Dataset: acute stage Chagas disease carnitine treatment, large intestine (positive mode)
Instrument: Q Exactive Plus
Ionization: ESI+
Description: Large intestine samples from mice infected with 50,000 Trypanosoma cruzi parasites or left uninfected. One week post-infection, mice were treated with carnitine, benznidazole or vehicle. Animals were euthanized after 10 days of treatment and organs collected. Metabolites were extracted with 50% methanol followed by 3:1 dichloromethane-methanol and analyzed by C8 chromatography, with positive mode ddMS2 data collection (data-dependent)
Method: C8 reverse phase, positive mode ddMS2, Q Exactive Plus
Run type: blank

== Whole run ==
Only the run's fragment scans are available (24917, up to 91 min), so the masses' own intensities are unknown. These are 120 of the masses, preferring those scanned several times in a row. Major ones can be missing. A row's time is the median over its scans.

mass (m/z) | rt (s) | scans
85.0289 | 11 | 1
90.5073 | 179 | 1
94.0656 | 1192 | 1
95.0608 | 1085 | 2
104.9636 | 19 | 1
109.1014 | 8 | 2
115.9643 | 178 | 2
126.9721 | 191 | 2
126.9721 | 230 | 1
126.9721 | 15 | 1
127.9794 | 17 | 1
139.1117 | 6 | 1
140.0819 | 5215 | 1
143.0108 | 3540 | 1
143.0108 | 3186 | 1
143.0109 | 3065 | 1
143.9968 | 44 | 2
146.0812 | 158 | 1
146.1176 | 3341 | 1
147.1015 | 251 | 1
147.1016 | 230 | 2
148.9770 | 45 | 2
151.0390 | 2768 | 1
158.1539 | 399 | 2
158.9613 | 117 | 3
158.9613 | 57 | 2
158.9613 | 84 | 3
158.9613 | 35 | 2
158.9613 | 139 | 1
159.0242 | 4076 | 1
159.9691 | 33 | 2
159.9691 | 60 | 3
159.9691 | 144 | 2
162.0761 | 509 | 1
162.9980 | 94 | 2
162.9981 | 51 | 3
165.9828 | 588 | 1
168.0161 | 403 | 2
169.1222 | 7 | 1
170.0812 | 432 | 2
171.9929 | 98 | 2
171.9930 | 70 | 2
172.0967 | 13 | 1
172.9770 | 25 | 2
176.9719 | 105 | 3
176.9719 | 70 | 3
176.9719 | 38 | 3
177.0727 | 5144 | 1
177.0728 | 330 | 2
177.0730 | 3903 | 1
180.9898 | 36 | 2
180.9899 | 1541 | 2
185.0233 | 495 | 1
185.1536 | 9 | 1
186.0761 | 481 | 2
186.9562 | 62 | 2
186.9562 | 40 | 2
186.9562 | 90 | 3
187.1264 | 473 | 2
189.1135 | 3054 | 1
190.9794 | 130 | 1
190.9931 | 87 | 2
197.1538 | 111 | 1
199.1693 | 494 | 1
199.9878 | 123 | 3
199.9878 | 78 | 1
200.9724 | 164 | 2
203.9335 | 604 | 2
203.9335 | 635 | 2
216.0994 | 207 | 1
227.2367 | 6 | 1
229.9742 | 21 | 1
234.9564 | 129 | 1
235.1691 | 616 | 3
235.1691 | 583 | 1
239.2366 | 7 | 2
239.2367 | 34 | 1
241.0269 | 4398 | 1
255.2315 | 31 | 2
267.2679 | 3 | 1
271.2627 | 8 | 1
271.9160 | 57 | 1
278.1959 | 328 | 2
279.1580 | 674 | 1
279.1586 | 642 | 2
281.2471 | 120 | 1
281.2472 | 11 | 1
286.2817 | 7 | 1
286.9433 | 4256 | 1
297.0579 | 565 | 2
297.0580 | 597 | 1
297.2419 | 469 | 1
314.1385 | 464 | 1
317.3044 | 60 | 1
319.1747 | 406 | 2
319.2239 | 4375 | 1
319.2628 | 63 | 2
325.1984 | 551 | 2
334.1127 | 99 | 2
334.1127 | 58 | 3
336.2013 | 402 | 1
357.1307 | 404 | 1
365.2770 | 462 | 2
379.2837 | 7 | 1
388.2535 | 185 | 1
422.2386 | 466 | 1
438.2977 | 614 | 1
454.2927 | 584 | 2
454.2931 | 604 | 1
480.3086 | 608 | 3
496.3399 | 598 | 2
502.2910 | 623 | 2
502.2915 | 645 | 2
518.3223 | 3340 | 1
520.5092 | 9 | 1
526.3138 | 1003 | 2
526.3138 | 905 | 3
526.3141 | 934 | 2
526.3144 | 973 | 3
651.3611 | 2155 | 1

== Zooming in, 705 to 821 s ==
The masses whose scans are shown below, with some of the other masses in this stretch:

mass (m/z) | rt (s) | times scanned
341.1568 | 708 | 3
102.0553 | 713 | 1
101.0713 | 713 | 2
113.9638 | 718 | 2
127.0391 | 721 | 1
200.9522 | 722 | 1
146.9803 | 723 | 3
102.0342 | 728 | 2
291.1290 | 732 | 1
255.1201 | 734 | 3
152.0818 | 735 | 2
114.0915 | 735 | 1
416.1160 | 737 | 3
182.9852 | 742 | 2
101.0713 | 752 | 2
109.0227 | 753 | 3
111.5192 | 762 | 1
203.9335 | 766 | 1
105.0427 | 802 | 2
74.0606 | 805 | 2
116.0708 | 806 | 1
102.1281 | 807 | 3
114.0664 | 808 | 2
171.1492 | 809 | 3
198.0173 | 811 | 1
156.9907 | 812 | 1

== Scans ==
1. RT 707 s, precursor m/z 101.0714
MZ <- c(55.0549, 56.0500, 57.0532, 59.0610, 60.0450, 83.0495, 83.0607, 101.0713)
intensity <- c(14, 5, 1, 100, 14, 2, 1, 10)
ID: Ion C4H9N2O+, likely [M+H]+ of C4H8N2O; structure open. Estimated probability 0.81. Likely class: Carboxylic acids and derivatives.
Ranked candidates for C4H8N2O [M+H]+: 10% N-(1-aminoethylidene)acetamide, CC(=O)N=C(C)N; 5% N-(methyliminomethyl)acetamide, CN=CNC(C)=O; 85% something else
Peaks: 56.0500 C3H6N+ loss of CH3NO; 59.0610 C2H7N2+ loss of C2H2O; 60.0450 C2H6NO+ loss of C2H3N; 101.0713 precursor

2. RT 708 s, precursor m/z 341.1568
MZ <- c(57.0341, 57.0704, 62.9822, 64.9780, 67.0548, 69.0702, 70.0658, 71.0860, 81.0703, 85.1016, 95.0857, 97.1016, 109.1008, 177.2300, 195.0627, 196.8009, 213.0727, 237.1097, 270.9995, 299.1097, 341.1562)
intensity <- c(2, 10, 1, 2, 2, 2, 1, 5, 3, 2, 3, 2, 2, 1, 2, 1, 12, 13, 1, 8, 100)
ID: Neutral losses: C3H6 to 299.1097. Low-mass fragments fit 109.1008 C8H13+, 97.1016 C7H13+, 95.0857 C7H11+, 85.1016 C6H13+, 81.0703 C6H9+, 71.0860 C5H11+, 69.0702 C5H9+, 67.0548 C5H7+. No confident formula. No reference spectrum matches.

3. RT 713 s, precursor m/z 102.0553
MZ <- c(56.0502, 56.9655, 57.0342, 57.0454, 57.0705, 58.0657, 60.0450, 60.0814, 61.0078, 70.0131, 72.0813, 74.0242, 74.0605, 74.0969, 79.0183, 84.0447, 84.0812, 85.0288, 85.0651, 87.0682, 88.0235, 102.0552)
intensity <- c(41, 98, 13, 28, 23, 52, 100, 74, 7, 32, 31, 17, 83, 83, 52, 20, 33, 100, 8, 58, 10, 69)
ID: Ion formula C4H8NO2+; adduct and structure open.

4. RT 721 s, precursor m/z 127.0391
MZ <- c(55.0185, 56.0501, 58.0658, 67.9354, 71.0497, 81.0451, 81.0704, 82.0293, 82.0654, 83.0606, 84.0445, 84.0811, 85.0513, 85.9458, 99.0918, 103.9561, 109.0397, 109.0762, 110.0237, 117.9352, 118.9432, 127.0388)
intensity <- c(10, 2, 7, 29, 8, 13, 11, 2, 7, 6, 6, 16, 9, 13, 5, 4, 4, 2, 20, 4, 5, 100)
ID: Low-mass fragments fit 82.0293 C4H4NO+, 81.0451 C4H5N2+, 71.0497 C4H7O+. No confident formula. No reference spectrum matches.

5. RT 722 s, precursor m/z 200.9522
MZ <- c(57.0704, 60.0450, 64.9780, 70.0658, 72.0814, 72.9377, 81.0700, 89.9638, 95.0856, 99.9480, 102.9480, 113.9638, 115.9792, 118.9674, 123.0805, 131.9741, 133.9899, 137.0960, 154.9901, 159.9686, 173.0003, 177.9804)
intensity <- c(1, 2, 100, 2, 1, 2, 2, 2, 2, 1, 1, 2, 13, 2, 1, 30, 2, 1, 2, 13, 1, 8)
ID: Reads as inorganic or metal-containing ion. Estimated probability 0.80.

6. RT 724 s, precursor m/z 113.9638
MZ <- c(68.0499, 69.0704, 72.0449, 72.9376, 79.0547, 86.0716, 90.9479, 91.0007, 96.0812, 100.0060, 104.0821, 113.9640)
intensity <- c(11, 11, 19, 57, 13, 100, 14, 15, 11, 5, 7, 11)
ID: Probably not a sample metabolite as such: iron adduct ion, FeC2H4NO+. Estimated probability 0.97.

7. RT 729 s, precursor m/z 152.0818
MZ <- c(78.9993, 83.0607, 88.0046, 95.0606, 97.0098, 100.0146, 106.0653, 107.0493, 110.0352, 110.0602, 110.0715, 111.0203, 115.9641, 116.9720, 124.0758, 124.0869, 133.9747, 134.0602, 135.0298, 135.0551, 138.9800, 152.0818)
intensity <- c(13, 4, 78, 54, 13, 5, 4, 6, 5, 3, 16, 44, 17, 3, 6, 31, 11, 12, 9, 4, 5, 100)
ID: Ion formula probably C7H10N3O+.

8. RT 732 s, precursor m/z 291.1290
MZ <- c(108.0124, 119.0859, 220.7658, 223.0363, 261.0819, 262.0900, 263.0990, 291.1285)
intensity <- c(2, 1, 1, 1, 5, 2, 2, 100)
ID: Ion formula probably C20H20P+. Estimated probability 0.66.
Peaks: 108.0124 C6H5P+•; 261.0819 C18H14P+ loss of C2H6; 262.0900 C18H15P+•; 263.0990 C18H16P+ loss of C2H4; 291.1285 precursor

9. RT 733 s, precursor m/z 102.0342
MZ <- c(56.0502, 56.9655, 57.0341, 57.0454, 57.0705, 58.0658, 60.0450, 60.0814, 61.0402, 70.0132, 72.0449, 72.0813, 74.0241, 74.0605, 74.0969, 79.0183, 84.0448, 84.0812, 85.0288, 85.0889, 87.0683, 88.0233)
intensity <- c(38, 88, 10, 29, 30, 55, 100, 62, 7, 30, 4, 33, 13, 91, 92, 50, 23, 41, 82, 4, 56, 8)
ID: No confident formula. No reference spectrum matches.

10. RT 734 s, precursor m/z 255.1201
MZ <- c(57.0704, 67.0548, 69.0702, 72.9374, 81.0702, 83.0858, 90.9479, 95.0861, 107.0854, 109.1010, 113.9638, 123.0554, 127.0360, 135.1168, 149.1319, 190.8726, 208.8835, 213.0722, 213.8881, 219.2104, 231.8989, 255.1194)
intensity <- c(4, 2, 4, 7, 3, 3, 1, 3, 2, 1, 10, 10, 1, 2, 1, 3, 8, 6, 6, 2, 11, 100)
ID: Low-mass fragments fit 123.0554 C6H7N2O+, 109.1010 C8H13+, 95.0861 C7H11+, 83.0858 C6H11+, 81.0702 C6H9+, 69.0702 C5H9+, 57.0704 C4H9+. No confident formula. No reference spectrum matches.

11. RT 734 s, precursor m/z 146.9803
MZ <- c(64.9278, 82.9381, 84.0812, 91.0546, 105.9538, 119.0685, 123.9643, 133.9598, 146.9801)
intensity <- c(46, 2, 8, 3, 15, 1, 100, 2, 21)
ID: Reads as inorganic or metal-containing ion. Estimated probability 0.80.

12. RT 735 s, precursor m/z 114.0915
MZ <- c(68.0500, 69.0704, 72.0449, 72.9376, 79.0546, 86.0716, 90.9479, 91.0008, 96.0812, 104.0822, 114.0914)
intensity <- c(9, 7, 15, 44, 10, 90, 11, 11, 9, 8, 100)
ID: Ion formula C6H12NO+; adduct and structure open.

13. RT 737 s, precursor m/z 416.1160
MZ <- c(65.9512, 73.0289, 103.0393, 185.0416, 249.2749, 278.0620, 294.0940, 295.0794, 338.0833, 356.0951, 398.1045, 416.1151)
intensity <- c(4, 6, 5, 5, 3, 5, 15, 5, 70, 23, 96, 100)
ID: Ion C15H23NNaO11+, likely [M+Na]+ of C15H23NO11; structure open.

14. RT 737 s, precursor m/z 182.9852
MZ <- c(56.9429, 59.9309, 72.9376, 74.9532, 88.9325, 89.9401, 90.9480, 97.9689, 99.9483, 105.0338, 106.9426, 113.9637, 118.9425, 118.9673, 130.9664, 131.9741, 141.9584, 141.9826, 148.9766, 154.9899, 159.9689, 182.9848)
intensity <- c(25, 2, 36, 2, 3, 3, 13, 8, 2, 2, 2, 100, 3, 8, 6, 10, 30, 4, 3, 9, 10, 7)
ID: Reads as inorganic or metal-containing ion. Estimated probability 0.80.

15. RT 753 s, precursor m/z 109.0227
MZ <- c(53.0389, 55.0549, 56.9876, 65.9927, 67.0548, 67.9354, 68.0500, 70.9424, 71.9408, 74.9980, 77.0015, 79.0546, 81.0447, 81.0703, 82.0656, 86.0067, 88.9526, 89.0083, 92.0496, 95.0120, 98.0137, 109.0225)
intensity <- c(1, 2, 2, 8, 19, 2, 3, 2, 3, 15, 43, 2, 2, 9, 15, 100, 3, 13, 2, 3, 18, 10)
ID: No confident formula. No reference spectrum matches.

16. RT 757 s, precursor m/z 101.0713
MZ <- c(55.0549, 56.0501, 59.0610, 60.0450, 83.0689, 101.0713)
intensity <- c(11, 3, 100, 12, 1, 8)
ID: Ion C4H9N2O+, likely [M+H]+ of C4H8N2O; structure open. Estimated probability 0.89.
Peaks: 59.0610 C2H7N2+ loss of C2H2O; 60.0450 C2H6NO+ loss of C2H3N; 101.0713 precursor

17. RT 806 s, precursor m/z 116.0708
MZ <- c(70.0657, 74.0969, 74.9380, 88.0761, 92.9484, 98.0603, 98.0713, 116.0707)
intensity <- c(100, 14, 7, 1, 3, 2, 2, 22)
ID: [M+H]+ of C5H9NO2; probably Proline, O=C(O)C1CCCN1 or a near isomer. Estimated probability 0.81. Likely class: Carboxylic acids and derivatives.
Ranked candidates for C5H9NO2 [M+H]+: 40% Proline, O=C(O)C1CCCN1; 3% 2-(prop-1-enylamino)acetic acid, CC=CNCC(=O)O; 57% something else
Peaks: 70.0657 C4H8N+ loss of CH2O2; 116.0707 precursor

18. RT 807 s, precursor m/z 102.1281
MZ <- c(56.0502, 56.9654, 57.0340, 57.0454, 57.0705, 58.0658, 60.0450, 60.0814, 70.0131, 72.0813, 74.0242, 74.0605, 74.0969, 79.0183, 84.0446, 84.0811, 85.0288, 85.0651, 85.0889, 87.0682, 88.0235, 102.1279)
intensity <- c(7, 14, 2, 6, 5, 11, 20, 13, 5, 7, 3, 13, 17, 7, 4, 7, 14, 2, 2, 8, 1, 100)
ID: Ion formula probably C6H16N+.

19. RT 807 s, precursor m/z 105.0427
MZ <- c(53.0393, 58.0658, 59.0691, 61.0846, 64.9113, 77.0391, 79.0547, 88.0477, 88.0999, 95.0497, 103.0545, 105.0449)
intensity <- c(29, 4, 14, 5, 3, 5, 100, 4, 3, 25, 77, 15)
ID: No confident formula. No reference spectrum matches.

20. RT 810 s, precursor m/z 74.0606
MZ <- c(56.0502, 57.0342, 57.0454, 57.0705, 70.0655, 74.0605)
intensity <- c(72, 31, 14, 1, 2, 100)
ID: Ion formula probably C3H8NO+. Estimated probability 0.89.
Ranked candidates for C3H7NO [M+H]+: 15% 2-aminoprop-2-en-1-ol, C=C(N)CO; 11% N-Methylacetamide, CNC(C)=O; 9% Propanamide, CCC(N)=O; 8% 3-aminoprop-2-en-1-ol, NC=CCO; 7% Aminoacetone, CC(=O)CN; 50% something else
Peaks: 56.0502 C3H6N+ loss of H2O; 57.0342 C3H5O+ loss of NH3; 74.0605 precursor

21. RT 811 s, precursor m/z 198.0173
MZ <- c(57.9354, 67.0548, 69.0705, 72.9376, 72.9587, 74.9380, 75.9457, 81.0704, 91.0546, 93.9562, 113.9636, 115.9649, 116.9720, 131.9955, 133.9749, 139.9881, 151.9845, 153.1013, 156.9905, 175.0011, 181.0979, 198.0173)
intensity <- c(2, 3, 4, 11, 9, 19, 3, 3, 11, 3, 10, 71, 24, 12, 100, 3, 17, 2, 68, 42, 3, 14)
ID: Reads as inorganic or metal-containing ion. Estimated probability 0.80.

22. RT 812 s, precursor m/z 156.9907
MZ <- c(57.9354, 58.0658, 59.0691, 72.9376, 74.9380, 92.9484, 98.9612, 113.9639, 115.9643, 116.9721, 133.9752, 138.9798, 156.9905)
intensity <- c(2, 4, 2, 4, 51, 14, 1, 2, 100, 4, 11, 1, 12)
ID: Reads as inorganic or metal-containing ion. Estimated probability 0.80.

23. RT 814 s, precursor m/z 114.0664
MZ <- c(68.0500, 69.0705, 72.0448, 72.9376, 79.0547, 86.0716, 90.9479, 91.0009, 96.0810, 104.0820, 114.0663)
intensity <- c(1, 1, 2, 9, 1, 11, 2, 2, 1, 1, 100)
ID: Ion formula C4H8N3O+; adduct and structure open. A better scan would help confirm this.

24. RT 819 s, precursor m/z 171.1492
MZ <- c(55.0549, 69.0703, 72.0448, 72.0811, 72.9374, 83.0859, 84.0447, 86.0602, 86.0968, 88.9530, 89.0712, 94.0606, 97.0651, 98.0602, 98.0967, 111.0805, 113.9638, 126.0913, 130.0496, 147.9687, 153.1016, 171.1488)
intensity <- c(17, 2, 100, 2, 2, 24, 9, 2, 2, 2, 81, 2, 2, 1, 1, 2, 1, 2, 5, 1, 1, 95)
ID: Tentatively 3-Cyclohexyl-1,1-dimethylurea, CN(C)C(=O)NC1CCCCC1 (C9H18N2O, [M+H]+). Estimated probability 0.55.
Ranked candidates for C9H18N2O [M+H]+: 55% 3-Cyclohexyl-1,1-dimethylurea, CN(C)C(=O)NC1CCCCC1; 45% something else
Peaks: 55.0549 C4H7+; 72.0448 C3H6NO+ loss of C6H13N; 83.0859 C6H11+ loss of C3H8N2O; 84.0447 C4H6NO+ loss of C5H13N; 89.0712 C3H9N2O+ loss of C6H10; 171.1488 precursor

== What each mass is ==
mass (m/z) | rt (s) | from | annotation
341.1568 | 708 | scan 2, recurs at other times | unassigned (perhaps background, or a peak's tail)
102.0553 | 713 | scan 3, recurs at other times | probably C4H8NO2+ (perhaps background, or a peak's tail)
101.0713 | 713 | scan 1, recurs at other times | probably C4H8N2O [M+H]+ (perhaps background, or a peak's tail)
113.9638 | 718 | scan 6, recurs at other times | probably an iron adduct ion (perhaps background, or a peak's tail)
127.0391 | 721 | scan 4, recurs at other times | unassigned (perhaps background, or a peak's tail)
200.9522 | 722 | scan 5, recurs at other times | probably an inorganic or metal-containing ion (perhaps background, or a peak's tail)
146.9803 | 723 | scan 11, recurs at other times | probably an inorganic or metal-containing ion (perhaps background, or a peak's tail)
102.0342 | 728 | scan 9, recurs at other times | unassigned (perhaps background, or a peak's tail)
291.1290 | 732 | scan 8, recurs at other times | tentatively C20H20P+ (perhaps background, or a peak's tail)
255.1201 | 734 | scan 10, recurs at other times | unassigned (perhaps background, or a peak's tail)
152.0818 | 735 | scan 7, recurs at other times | tentatively C7H10N3O+ (perhaps background, or a peak's tail)
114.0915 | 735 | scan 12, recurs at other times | probably C6H12NO+ (perhaps background, or a peak's tail)
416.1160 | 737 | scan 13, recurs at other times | probably C15H23NO11 [M+Na]+ (perhaps background, or a peak's tail)
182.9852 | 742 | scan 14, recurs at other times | probably an inorganic or metal-containing ion (perhaps background, or a peak's tail)
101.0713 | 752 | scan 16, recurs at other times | probably C4H8N2O [M+H]+ (perhaps background, or a peak's tail)
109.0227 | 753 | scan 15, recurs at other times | unassigned (perhaps background, or a peak's tail)
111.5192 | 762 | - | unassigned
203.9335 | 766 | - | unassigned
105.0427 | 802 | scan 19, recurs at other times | unassigned (perhaps background, or a peak's tail)
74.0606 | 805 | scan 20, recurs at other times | tentatively C3H8NO+ (perhaps background, or a peak's tail)
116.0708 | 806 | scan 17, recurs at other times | likely Proline or an isomer, C5H9NO2 [M+H]+ (perhaps background, or a peak's tail)
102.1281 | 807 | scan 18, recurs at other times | tentatively C6H16N+ (perhaps background, or a peak's tail)
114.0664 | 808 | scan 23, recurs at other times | probably C4H8N3O+ (perhaps background, or a peak's tail)
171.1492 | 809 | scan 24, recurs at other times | tentatively 3-Cyclohexyl-1,1-dimethylurea, C9H18N2O [M+H]+ (perhaps background, or a peak's tail)
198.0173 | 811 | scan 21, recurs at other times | probably an inorganic or metal-containing ion (perhaps background, or a peak's tail)
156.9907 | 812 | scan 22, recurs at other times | probably an inorganic or metal-containing ion (perhaps background, or a peak's tail)